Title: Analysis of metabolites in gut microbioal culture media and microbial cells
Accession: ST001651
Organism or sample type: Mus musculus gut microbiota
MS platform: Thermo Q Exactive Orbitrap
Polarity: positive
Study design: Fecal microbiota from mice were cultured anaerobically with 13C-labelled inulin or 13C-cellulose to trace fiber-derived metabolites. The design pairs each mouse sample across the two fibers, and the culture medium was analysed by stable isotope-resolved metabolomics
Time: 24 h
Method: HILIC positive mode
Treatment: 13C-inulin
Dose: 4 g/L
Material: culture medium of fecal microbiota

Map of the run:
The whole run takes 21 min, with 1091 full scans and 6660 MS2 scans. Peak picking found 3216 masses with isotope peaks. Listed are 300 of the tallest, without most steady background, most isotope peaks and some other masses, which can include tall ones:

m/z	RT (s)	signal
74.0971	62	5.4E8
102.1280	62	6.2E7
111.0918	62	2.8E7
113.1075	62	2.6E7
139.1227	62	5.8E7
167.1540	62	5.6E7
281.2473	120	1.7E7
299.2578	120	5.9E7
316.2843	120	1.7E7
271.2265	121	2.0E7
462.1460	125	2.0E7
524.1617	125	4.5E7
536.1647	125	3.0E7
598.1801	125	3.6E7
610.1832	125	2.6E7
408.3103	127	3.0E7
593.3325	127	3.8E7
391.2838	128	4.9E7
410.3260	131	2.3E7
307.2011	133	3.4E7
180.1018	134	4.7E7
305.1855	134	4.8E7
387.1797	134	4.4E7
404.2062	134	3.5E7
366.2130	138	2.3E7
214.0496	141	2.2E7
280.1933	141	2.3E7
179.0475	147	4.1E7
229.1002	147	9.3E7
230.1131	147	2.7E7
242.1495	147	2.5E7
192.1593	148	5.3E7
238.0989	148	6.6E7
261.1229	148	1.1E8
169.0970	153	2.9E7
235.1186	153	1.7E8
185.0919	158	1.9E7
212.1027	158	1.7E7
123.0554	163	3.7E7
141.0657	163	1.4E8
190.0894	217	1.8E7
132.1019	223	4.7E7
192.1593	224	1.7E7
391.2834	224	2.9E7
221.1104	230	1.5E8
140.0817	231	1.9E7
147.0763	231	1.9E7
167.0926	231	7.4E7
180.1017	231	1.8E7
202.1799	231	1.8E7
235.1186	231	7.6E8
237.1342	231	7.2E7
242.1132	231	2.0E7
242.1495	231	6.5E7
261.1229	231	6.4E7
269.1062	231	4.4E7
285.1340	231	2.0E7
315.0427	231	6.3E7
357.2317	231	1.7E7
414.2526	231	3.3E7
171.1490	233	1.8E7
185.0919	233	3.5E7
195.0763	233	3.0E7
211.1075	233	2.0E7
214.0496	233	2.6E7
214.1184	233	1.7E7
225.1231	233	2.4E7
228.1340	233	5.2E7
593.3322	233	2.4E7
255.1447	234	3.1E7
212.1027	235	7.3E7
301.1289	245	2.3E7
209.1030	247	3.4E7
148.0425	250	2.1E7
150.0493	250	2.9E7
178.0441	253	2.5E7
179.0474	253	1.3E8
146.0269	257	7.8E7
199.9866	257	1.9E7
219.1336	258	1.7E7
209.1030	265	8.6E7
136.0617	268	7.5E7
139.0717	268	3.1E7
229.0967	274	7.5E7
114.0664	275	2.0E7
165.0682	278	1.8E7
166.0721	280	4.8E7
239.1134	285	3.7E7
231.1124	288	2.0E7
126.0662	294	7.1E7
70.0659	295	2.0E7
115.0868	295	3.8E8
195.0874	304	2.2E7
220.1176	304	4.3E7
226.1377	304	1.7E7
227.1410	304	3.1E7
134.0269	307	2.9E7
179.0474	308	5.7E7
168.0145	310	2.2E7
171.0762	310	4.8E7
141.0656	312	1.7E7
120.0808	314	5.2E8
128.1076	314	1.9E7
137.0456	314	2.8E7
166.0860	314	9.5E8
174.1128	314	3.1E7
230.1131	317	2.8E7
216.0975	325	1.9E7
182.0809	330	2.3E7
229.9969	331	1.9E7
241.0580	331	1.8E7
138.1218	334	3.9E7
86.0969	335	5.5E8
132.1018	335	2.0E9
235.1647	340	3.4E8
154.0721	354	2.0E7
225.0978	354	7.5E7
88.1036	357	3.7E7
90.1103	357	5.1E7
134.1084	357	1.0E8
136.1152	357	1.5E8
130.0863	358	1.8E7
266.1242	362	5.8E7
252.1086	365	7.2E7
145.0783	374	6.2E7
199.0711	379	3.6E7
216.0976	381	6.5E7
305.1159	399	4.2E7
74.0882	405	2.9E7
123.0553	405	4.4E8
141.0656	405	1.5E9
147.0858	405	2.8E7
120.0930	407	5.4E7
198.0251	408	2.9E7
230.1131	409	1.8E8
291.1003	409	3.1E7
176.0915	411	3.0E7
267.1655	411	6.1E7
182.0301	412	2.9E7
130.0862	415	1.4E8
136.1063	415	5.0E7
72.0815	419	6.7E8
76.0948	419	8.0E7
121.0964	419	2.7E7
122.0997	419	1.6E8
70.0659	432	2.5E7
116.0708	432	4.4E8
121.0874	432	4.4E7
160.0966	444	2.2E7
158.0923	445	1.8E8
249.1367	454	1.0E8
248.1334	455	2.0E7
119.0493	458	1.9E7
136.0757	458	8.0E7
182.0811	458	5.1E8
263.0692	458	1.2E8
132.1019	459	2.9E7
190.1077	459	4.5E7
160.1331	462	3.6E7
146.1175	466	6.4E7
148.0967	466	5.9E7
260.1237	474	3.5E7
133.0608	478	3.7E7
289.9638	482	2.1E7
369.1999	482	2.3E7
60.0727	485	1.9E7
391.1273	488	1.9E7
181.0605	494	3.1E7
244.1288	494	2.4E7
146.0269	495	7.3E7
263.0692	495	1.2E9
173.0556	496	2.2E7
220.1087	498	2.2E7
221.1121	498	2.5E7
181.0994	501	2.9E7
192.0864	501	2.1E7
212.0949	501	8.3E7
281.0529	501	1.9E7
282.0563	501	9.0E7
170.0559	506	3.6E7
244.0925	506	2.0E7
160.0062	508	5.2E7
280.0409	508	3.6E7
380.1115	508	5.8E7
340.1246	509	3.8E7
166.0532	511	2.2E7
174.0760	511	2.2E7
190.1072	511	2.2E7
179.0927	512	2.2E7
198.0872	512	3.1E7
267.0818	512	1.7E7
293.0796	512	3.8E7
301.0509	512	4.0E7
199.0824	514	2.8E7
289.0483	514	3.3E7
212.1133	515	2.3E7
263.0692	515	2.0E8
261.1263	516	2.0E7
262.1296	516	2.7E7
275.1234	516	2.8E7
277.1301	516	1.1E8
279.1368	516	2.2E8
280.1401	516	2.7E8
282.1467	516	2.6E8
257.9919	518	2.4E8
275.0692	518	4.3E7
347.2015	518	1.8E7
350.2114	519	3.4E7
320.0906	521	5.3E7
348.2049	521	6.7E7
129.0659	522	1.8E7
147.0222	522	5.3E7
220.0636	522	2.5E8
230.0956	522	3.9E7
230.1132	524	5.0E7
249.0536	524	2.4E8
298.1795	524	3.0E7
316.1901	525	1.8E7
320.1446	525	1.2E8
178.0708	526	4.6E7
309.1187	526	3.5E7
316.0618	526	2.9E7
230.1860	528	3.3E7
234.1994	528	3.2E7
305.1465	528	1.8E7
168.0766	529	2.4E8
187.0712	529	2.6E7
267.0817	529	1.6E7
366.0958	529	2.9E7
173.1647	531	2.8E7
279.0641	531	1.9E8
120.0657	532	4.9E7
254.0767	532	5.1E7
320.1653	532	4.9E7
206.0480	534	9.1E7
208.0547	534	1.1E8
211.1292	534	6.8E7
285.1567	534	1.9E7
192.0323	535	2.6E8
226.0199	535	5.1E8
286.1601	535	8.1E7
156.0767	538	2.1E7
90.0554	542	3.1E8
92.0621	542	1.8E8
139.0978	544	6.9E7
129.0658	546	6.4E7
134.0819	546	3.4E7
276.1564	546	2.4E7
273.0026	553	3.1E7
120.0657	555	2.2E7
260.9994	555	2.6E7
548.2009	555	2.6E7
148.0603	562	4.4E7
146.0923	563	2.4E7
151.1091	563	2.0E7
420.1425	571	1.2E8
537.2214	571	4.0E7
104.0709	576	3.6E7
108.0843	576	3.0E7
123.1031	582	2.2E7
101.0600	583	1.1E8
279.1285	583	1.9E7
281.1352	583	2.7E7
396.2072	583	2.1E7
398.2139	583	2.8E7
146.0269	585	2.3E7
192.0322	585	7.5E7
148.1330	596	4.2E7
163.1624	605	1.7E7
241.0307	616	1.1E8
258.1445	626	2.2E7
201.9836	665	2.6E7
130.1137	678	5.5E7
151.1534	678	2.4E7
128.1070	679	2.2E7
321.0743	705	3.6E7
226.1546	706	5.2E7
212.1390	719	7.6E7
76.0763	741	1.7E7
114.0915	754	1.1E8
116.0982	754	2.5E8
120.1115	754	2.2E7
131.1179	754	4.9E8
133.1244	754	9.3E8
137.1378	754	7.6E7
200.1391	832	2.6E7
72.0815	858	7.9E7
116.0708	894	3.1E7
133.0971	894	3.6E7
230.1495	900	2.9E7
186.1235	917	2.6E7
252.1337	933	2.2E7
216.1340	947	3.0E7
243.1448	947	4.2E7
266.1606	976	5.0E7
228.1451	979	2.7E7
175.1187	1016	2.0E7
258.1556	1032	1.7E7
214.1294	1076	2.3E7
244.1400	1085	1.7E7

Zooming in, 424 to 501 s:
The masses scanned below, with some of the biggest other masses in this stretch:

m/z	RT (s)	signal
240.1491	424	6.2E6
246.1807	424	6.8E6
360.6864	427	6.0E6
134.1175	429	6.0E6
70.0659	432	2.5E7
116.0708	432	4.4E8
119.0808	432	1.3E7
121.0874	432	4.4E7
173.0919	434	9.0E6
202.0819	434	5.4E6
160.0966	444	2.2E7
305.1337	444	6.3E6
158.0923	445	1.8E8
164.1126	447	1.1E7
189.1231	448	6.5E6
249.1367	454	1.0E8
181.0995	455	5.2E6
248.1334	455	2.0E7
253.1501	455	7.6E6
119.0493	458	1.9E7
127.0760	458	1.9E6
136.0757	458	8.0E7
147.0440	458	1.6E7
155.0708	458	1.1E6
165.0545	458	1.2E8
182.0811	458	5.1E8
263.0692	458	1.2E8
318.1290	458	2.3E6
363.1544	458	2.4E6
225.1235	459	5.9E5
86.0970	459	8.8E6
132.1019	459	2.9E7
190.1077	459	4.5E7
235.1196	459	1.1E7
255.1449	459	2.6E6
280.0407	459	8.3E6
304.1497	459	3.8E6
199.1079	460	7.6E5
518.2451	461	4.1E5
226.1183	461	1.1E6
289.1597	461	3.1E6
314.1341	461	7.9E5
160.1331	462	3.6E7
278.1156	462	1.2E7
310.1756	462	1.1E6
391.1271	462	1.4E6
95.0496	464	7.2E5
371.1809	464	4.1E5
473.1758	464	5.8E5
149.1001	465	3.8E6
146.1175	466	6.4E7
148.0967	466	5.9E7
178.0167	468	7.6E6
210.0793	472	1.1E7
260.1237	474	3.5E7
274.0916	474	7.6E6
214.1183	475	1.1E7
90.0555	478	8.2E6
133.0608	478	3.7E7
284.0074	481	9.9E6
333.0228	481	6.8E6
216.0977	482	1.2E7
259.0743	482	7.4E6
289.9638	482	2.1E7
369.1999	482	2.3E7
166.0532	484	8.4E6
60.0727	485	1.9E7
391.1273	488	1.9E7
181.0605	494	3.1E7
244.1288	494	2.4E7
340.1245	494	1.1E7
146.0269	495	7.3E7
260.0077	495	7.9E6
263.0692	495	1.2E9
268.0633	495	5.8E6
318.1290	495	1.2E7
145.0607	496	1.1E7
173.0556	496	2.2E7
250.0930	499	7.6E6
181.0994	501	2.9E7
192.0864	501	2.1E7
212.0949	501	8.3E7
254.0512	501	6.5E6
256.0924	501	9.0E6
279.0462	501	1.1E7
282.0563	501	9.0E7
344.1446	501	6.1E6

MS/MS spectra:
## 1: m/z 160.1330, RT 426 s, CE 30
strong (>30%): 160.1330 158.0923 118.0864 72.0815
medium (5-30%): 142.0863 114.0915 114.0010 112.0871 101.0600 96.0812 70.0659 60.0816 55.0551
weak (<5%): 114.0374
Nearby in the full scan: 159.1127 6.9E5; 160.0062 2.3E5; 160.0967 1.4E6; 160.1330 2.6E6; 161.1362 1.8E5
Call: Assigned product ions: 118.0864 C5H12NO2+, 101.0600 C5H9O2+, 72.0815 C4H10N+. Ion formula C8H18NO2+; adduct and structure open.

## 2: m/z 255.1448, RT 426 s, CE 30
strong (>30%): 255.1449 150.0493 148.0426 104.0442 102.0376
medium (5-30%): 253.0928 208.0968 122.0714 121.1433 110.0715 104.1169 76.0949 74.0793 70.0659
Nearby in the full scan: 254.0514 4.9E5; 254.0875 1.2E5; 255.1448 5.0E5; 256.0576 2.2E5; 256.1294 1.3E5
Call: Ion formula probably C11H19N4O3+. This spectrum alone may not be enough to confirm it.

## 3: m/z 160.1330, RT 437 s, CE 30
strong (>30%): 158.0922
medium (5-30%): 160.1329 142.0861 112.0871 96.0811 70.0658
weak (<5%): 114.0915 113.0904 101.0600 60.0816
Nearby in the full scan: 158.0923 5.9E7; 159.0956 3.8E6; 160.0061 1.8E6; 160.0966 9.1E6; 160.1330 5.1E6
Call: Ion formula C8H18NO2+; adduct and structure open. Some main peaks are unassigned, so the spectrum may be mixed. The spectrum may be mixed.

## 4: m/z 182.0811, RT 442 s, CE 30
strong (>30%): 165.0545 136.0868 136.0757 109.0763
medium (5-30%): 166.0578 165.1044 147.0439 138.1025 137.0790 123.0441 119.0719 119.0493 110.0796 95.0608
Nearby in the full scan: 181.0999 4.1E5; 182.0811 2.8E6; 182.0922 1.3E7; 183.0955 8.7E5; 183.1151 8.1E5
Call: Neutral losses: NH3 to 165.0545, CH2O2 to 136.0757. Fragment formulas: 165.0545 C9H9O3+, 136.0757 C8H10NO+, 123.0441 C7H7O2+. Ion formula C9H12NO3+; adduct and structure open. The spectrum may be mixed.

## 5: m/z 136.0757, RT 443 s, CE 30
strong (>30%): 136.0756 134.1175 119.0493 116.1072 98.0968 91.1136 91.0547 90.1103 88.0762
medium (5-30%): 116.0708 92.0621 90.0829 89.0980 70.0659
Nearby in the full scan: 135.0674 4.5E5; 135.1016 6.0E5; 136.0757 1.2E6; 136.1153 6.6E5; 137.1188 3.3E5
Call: Neutral losses: NH3 to 119.0493, CH3NO to 91.0547. Ion formula C8H10NO+; adduct and structure open. Some main peaks are unassigned, so the spectrum may be mixed. The spectrum may be mixed.

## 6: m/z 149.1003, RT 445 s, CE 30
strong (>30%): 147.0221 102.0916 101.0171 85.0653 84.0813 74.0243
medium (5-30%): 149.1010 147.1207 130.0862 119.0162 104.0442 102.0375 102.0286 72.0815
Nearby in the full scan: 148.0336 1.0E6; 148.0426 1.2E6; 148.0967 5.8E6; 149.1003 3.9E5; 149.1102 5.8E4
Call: Ion formula probably C6H14NO3+. The selected precursor is its M+1 isotope peak.

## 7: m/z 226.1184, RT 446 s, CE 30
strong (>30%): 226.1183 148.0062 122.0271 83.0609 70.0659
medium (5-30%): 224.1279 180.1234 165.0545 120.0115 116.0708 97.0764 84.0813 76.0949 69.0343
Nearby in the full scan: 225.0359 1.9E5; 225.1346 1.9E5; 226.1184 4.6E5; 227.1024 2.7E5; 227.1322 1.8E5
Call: Neutral losses: C5H7NO3 to 97.0764. Assigned product ions: 116.0708 C5H10NO2+, 83.0609 C4H7N2+, 70.0659 C4H8N+. Ion formula probably C10H16N3O3+.

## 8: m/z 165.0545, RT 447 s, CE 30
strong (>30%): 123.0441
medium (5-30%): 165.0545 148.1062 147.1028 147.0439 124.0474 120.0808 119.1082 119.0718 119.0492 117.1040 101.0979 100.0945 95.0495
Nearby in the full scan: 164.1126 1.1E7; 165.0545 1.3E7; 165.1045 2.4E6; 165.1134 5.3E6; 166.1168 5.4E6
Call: Elutes with scan 4, and the two masses fit one molecule, C9H11NO3, as [M+H]+ there and [M+H-NH3]+ here. Without that clue: Neutral losses: H2O to 147.0439, C2H2O to 123.0441, CH2O2 to 119.0492. Low-mass fragments fit 123.0441 C7H7O2+, 95.0495 C6H7O+. Candidate ion formulas, none certain: C9H9O3+ 0.94. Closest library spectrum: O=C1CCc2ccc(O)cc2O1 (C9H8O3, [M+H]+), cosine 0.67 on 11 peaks; too weak to name it.

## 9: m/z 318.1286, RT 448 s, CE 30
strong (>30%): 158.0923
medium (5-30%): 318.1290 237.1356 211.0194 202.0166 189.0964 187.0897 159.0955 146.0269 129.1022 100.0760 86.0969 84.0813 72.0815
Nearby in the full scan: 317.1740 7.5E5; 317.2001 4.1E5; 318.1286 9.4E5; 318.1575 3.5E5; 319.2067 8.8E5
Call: Low-mass fragments fit 158.0923 C6H12N3O2+, 100.0760 C5H10NO+, 86.0969 C5H12N+, 84.0813 C5H10N+, 72.0815 C4H10N+. No formula scored well. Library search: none.

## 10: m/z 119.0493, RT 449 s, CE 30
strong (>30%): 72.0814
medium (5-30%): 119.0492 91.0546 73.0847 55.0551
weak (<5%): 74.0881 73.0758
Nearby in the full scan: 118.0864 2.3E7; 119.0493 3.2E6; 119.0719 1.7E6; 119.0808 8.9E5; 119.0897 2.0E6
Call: Ion formula probably C8H7O+. Some main peaks are unassigned, so the spectrum may be mixed. The spectrum may be mixed.

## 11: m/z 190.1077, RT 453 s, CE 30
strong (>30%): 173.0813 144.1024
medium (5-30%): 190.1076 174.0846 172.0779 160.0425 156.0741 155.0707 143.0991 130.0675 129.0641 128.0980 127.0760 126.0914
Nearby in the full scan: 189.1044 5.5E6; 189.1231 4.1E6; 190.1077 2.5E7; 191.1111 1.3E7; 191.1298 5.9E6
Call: Neutral losses: NH3 to 173.0813, H2O + NH3 to 155.0707, CH2O2 to 144.1024. Low-mass fragments fit 173.0813 C8H13O4+, 144.1024 C7H14NO2+, 127.0760 C7H11O2+, 126.0914 C7H12NO+. No formula scored well. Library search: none.

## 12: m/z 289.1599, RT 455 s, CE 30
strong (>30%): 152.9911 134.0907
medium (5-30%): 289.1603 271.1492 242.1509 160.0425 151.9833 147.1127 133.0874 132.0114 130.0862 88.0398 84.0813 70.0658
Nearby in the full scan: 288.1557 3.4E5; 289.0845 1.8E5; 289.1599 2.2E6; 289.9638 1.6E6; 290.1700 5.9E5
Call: Neutral losses: H2O to 271.1492. Low-mass fragments fit 147.1127 C6H15N2O2+, 130.0862 C6H12NO2+, 88.0398 C3H6NO2+, 84.0813 C5H10N+, 70.0658 C4H8N+. No formula scored well. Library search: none.

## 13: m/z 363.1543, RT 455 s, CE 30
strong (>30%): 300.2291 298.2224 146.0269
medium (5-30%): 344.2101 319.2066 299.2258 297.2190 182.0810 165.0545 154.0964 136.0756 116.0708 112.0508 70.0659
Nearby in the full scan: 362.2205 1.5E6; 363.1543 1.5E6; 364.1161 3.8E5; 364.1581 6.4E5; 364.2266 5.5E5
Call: This mass peaks at the same time as that of scan 4, and the two masses fit one molecule, C9H11NO3, as [M+H]+ there and [2M+H]+ here. That would make the ion C18H23N2O6+.

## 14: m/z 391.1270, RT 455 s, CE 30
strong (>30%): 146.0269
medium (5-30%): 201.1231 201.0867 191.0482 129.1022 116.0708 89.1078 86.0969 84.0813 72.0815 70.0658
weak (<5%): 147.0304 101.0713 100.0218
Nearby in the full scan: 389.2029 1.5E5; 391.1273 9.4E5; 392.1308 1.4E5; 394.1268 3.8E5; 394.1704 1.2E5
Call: Ion formula probably C14H23N4O7S+.

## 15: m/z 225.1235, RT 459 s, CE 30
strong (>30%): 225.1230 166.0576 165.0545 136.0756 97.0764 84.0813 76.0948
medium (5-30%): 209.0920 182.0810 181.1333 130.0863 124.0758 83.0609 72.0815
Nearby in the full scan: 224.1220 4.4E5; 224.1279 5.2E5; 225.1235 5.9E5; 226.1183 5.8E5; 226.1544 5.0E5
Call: Neutral losses: CO2 to 181.1333. Ion C11H17N2O3+, likely [M+H]+ of C11H16N2O3; structure open.

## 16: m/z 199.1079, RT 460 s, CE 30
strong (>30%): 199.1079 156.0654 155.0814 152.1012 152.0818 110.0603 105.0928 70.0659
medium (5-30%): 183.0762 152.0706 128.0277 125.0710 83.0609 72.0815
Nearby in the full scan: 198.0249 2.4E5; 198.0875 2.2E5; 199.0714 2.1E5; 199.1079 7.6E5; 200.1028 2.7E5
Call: Neutral losses: C5H7NO3 to 70.0659. Ion formula probably C9H15N2O3+. Possibly formed in the source.

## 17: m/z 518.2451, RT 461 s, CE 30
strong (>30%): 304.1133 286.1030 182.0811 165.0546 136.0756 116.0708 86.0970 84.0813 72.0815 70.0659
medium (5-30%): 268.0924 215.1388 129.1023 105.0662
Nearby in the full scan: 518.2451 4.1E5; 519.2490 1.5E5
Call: Low-mass fragments fit 136.0756 C8H10NO+, 116.0708 C5H10NO2+, 86.0970 C5H12N+, 72.0815 C4H10N+, 70.0659 C4H8N+. Commonly read as 136.0756 (tyrosine immonium), 86.0970 (leucine or isoleucine immonium), 70.0659 (proline immonium), though other structures fit. No formula scored well. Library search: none.

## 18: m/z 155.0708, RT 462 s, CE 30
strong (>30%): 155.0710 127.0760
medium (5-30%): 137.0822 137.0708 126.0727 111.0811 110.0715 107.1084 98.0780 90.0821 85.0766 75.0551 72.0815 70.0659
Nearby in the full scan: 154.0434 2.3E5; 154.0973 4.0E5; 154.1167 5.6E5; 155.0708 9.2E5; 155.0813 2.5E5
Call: Neutral losses: CO to 127.0760. Low-mass fragments fit 127.0760 C7H11O2+, 111.0811 C7H11O+, 110.0715 C5H8N3+, 85.0766 C4H9N2+, 75.0551 C2H7N2O+. No formula scored well. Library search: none.

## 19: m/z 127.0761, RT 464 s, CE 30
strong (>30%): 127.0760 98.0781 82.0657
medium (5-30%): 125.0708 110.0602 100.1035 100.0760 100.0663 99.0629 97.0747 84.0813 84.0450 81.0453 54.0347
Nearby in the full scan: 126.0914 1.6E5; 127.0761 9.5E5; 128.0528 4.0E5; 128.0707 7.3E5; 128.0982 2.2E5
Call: Low-mass fragments fit 84.0450 C4H6NO+, 82.0657 C5H8N+, 81.0453 C4H5N2+. No formula scored well. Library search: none.

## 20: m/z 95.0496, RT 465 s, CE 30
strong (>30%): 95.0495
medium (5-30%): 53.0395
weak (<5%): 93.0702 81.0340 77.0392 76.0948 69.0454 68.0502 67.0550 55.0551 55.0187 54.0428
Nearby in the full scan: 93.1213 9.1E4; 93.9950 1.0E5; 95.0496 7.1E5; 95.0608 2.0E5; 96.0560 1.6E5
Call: Neutral losses: CO to 67.0550, C2H2O to 53.0395. Low-mass fragments fit 81.0340 C5H5O+, 77.0392 C6H5+, 67.0550 C5H7+. No formula scored well. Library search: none.

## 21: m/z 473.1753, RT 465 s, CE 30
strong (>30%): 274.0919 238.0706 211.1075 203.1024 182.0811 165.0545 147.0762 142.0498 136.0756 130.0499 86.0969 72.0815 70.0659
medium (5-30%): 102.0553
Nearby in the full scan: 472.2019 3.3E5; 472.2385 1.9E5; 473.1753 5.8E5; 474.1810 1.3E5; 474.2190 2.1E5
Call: Low-mass fragments fit 142.0498 C6H8NO3+, 136.0756 C8H10NO+, 130.0499 C5H8NO3+, 72.0815 C4H10N+, 70.0659 C4H8N+. Commonly read as 136.0756 (tyrosine immonium), 70.0659 (proline immonium), though other structures fit. Candidate ion formulas, none certain: C20H29N2O11+ 0.38. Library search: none.

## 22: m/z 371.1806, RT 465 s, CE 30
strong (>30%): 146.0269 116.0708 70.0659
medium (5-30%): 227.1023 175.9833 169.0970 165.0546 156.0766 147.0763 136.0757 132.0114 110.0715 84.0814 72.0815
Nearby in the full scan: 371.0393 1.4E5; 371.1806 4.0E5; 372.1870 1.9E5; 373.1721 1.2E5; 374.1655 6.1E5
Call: Low-mass fragments fit 116.0708 C5H10NO2+, 110.0715 C5H8N3+, 84.0814 C5H10N+, 72.0815 C4H10N+, 70.0659 C4H8N+. Commonly read as 110.0715 (histidine immonium), 84.0814 (lysine or pipecolate immonium), 70.0659 (proline immonium), though other structures fit. No formula scored well. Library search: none.

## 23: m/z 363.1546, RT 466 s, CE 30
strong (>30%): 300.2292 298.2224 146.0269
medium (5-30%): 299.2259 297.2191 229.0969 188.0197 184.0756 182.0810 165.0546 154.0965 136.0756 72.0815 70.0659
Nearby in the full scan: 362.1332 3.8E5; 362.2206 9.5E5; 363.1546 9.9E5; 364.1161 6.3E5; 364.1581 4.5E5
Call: This mass peaks at the same time as that of scan 4, and together they fit one molecule, C9H11NO3, as [M+H]+ there and [2M+H]+ here. The ion is then C18H23N2O6+.

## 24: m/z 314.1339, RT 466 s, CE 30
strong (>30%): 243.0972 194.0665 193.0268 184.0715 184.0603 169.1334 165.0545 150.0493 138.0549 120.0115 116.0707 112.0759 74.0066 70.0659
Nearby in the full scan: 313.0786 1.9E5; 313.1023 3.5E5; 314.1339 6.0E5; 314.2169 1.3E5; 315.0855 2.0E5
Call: Low-mass fragments fit 138.0549 C7H8NO2+, 116.0707 C5H10NO2+, 112.0759 C6H10NO+. No formula scored well. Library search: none.

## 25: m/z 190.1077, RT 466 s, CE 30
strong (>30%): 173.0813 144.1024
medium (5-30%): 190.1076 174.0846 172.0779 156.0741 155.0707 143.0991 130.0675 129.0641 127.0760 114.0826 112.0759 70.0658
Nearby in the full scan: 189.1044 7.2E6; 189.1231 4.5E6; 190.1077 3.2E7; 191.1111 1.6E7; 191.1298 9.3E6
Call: Neutral losses: NH3 to 173.0813, H2O + NH3 to 155.0707, CH2O2 to 144.1024. Low-mass fragments fit 173.0813 C8H13O4+, 144.1024 C7H14NO2+, 127.0760 C7H11O2+, 112.0759 C6H10NO+, 70.0658 C4H8N+. No formula scored well. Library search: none.

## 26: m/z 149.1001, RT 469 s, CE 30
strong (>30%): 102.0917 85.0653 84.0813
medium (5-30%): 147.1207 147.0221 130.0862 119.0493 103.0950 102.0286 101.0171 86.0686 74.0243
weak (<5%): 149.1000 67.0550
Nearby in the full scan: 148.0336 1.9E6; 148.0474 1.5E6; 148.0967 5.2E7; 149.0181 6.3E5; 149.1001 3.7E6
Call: Ion formula C6H14NO3+; adduct and structure open. The selected precursor is its M+1 isotope peak.

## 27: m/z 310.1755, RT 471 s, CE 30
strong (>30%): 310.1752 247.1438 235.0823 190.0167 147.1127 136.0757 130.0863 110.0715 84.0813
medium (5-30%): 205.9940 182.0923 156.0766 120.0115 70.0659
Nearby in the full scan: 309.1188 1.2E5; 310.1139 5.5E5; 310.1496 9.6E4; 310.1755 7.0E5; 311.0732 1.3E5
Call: Fragments: 247.1438 C14H19N2O2+, 147.1127 C6H15N2O2+, 136.0757 C8H10NO+, 130.0863 C6H12NO2+, 110.0715 C5H8N3+, 84.0813 C5H10N+. Ion C15H24N3O4+, likely [M+H]+ of C15H23N3O4; structure open. Class: Carboxylic acids and derivatives.
Candidates for C15H23N3O4 [M+H]+, with the chance of each: tyrosyllysine, NCCCCC(NC(=O)C(N)Cc1ccc(O)cc1)C(=O)O 0.08 | NC(CCCCNC(=O)C(N)Cc1ccc(O)cc1)C(=O)O (in silico) 0.05 | other 0.87

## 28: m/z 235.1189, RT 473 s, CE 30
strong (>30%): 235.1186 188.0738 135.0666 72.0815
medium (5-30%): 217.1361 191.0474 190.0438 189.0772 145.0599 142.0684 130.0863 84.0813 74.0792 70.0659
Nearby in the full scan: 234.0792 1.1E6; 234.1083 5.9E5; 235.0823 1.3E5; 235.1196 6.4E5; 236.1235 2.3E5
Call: Low-mass fragments fit 135.0666 C6H7N4+, 130.0863 C6H12NO2+, 84.0813 C5H10N+, 72.0815 C4H10N+, 70.0659 C4H8N+. Commonly read as 84.0813 (lysine or pipecolate immonium), 70.0659 (proline immonium), though other structures fit. No formula scored well. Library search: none.

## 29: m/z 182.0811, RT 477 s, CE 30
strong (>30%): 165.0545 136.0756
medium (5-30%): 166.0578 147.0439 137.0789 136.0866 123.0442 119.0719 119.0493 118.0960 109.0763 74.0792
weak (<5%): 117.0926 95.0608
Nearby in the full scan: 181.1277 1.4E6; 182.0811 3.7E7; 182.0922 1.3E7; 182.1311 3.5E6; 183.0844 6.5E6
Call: Neutral losses: NH3 to 165.0545, H2O + NH3 to 147.0439, CH2O2 to 136.0756. [M+H]+ of C9H11NO3, probably Tyrosine, NC(Cc1ccc(O)cc1)C(=O)O. Class: Carboxylic acids and derivatives. A better scan would help confirm this.
Candidates for C9H11NO3 [M+H]+, with the chance of each: Tyrosine, NC(Cc1ccc(O)cc1)C(=O)O 0.88 | other 0.12

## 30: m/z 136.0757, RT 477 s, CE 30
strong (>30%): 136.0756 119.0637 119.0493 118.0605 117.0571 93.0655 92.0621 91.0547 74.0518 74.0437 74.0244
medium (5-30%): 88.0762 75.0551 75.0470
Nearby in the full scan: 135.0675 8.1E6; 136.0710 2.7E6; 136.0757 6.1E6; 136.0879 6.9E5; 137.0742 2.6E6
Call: Neutral losses: NH3 to 119.0493, CH3NO to 91.0547. Ion formula C8H10NO+; adduct and structure open.

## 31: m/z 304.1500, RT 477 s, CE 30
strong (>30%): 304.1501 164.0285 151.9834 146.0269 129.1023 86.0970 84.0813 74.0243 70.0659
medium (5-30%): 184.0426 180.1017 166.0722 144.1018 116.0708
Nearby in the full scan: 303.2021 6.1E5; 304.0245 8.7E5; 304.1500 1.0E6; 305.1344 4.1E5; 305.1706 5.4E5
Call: Ion C12H22N3O6+, likely [M+H]+ of C12H21N3O6; structure open. A better scan would help confirm this. The spectrum may be mixed.

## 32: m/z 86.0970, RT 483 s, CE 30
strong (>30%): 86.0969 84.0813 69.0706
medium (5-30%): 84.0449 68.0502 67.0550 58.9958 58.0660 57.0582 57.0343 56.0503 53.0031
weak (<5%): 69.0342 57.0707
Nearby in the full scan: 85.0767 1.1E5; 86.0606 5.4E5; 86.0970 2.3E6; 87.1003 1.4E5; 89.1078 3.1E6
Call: Neutral losses: NH3 to 69.0706, C2H4 to 58.0660. Ion C5H12N+, likely [M+H]+ of C5H11N; structure open.
Candidates for C5H11N [M+H]+, with the chance of each: Piperidine, C1CCNCC1 0.19 | Cyclopentylamine, NC1CCCC1 0.06 | other 0.75

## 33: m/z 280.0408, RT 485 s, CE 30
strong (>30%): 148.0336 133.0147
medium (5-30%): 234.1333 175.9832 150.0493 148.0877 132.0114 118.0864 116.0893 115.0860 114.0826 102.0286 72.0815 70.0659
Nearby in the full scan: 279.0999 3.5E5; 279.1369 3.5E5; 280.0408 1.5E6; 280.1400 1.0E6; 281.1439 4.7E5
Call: Low-mass fragments fit 72.0815 C4H10N+, 70.0659 C4H8N+. No formula scored well. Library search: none.

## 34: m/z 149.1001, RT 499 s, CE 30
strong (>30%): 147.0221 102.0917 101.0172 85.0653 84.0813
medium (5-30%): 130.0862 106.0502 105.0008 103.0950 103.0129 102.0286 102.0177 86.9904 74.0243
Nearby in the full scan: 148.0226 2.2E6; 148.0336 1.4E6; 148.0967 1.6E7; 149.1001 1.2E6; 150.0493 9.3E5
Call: Ion formula C6H14NO3+; adduct and structure open. Class: Carboxylic acids and derivatives. The selected precursor is its M+1 isotope peak. The spectrum may be mixed.

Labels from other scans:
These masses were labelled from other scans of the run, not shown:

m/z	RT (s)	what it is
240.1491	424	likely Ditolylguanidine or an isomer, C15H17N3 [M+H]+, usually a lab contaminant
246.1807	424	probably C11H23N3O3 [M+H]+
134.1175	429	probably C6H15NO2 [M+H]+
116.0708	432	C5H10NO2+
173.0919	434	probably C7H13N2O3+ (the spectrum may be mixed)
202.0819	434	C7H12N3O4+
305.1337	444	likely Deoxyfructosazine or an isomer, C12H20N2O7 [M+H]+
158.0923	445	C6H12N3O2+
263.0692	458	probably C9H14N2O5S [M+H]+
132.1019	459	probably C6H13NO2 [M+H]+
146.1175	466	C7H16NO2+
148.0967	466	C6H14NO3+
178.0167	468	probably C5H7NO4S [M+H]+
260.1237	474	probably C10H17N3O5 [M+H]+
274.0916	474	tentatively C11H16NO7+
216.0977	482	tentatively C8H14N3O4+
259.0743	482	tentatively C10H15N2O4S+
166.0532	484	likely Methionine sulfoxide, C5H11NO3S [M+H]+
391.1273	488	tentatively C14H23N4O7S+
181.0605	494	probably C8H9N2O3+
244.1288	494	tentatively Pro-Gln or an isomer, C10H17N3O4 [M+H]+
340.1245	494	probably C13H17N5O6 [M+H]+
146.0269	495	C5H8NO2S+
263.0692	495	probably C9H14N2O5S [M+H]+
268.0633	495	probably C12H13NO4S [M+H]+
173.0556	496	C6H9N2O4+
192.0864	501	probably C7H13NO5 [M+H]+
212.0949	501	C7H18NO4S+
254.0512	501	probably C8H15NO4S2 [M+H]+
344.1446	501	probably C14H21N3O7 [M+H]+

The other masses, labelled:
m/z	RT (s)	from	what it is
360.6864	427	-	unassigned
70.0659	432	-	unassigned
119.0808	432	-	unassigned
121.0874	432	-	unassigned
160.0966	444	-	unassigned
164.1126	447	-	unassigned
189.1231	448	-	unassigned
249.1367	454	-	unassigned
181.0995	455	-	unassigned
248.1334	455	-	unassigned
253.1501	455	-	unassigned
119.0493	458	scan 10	tentatively C8H7O+ (the spectrum may be mixed)
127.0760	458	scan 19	unassigned
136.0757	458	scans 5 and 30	probably C8H10NO+ (the spectrum may be mixed)
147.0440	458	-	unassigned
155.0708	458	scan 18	unassigned
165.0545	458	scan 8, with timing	probably [M+H-NH3]+ of the molecule that gives 182.0811 (likely Tyrosine)
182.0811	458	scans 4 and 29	likely Tyrosine, C9H11NO3 [M+H]+
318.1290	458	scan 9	unassigned
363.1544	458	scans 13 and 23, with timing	probably [2M+H]+ of the molecule that gives 182.0811 (likely Tyrosine)
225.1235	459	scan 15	probably C11H16N2O3 [M+H]+
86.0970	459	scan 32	probably C5H11N [M+H]+
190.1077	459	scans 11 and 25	unassigned
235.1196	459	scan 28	unassigned
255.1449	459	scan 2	tentatively C11H19N4O3+
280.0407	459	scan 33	unassigned
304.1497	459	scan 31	probably C12H21N3O6 [M+H]+ (the spectrum may be mixed)
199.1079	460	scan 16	tentatively C9H15N2O3+
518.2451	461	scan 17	unassigned
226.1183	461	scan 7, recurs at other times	tentatively C10H16N3O3+ (perhaps background, or a peak's tail)
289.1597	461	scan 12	unassigned
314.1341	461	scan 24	unassigned
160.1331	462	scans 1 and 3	C8H18NO2+
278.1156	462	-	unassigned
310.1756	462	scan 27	probably C15H23N3O4 [M+H]+
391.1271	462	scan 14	tentatively C14H23N4O7S+
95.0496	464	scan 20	unassigned
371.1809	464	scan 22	unassigned
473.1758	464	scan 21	unassigned
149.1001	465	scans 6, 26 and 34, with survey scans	probably an isotope peak of 148.0967
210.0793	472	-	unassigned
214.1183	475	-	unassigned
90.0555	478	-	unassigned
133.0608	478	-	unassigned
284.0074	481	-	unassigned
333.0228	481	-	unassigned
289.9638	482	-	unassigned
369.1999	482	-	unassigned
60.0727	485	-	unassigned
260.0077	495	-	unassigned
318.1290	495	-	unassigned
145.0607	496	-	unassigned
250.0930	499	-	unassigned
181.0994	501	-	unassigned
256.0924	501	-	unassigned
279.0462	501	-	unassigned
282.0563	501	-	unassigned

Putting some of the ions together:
- At 458 s, 3 masses probably come from one molecule, likely Tyrosine (C9H11NO3): 182.0811 [M+H]+, 363.1544 [2M+H]+ and 165.0545 [M+H-NH3]+.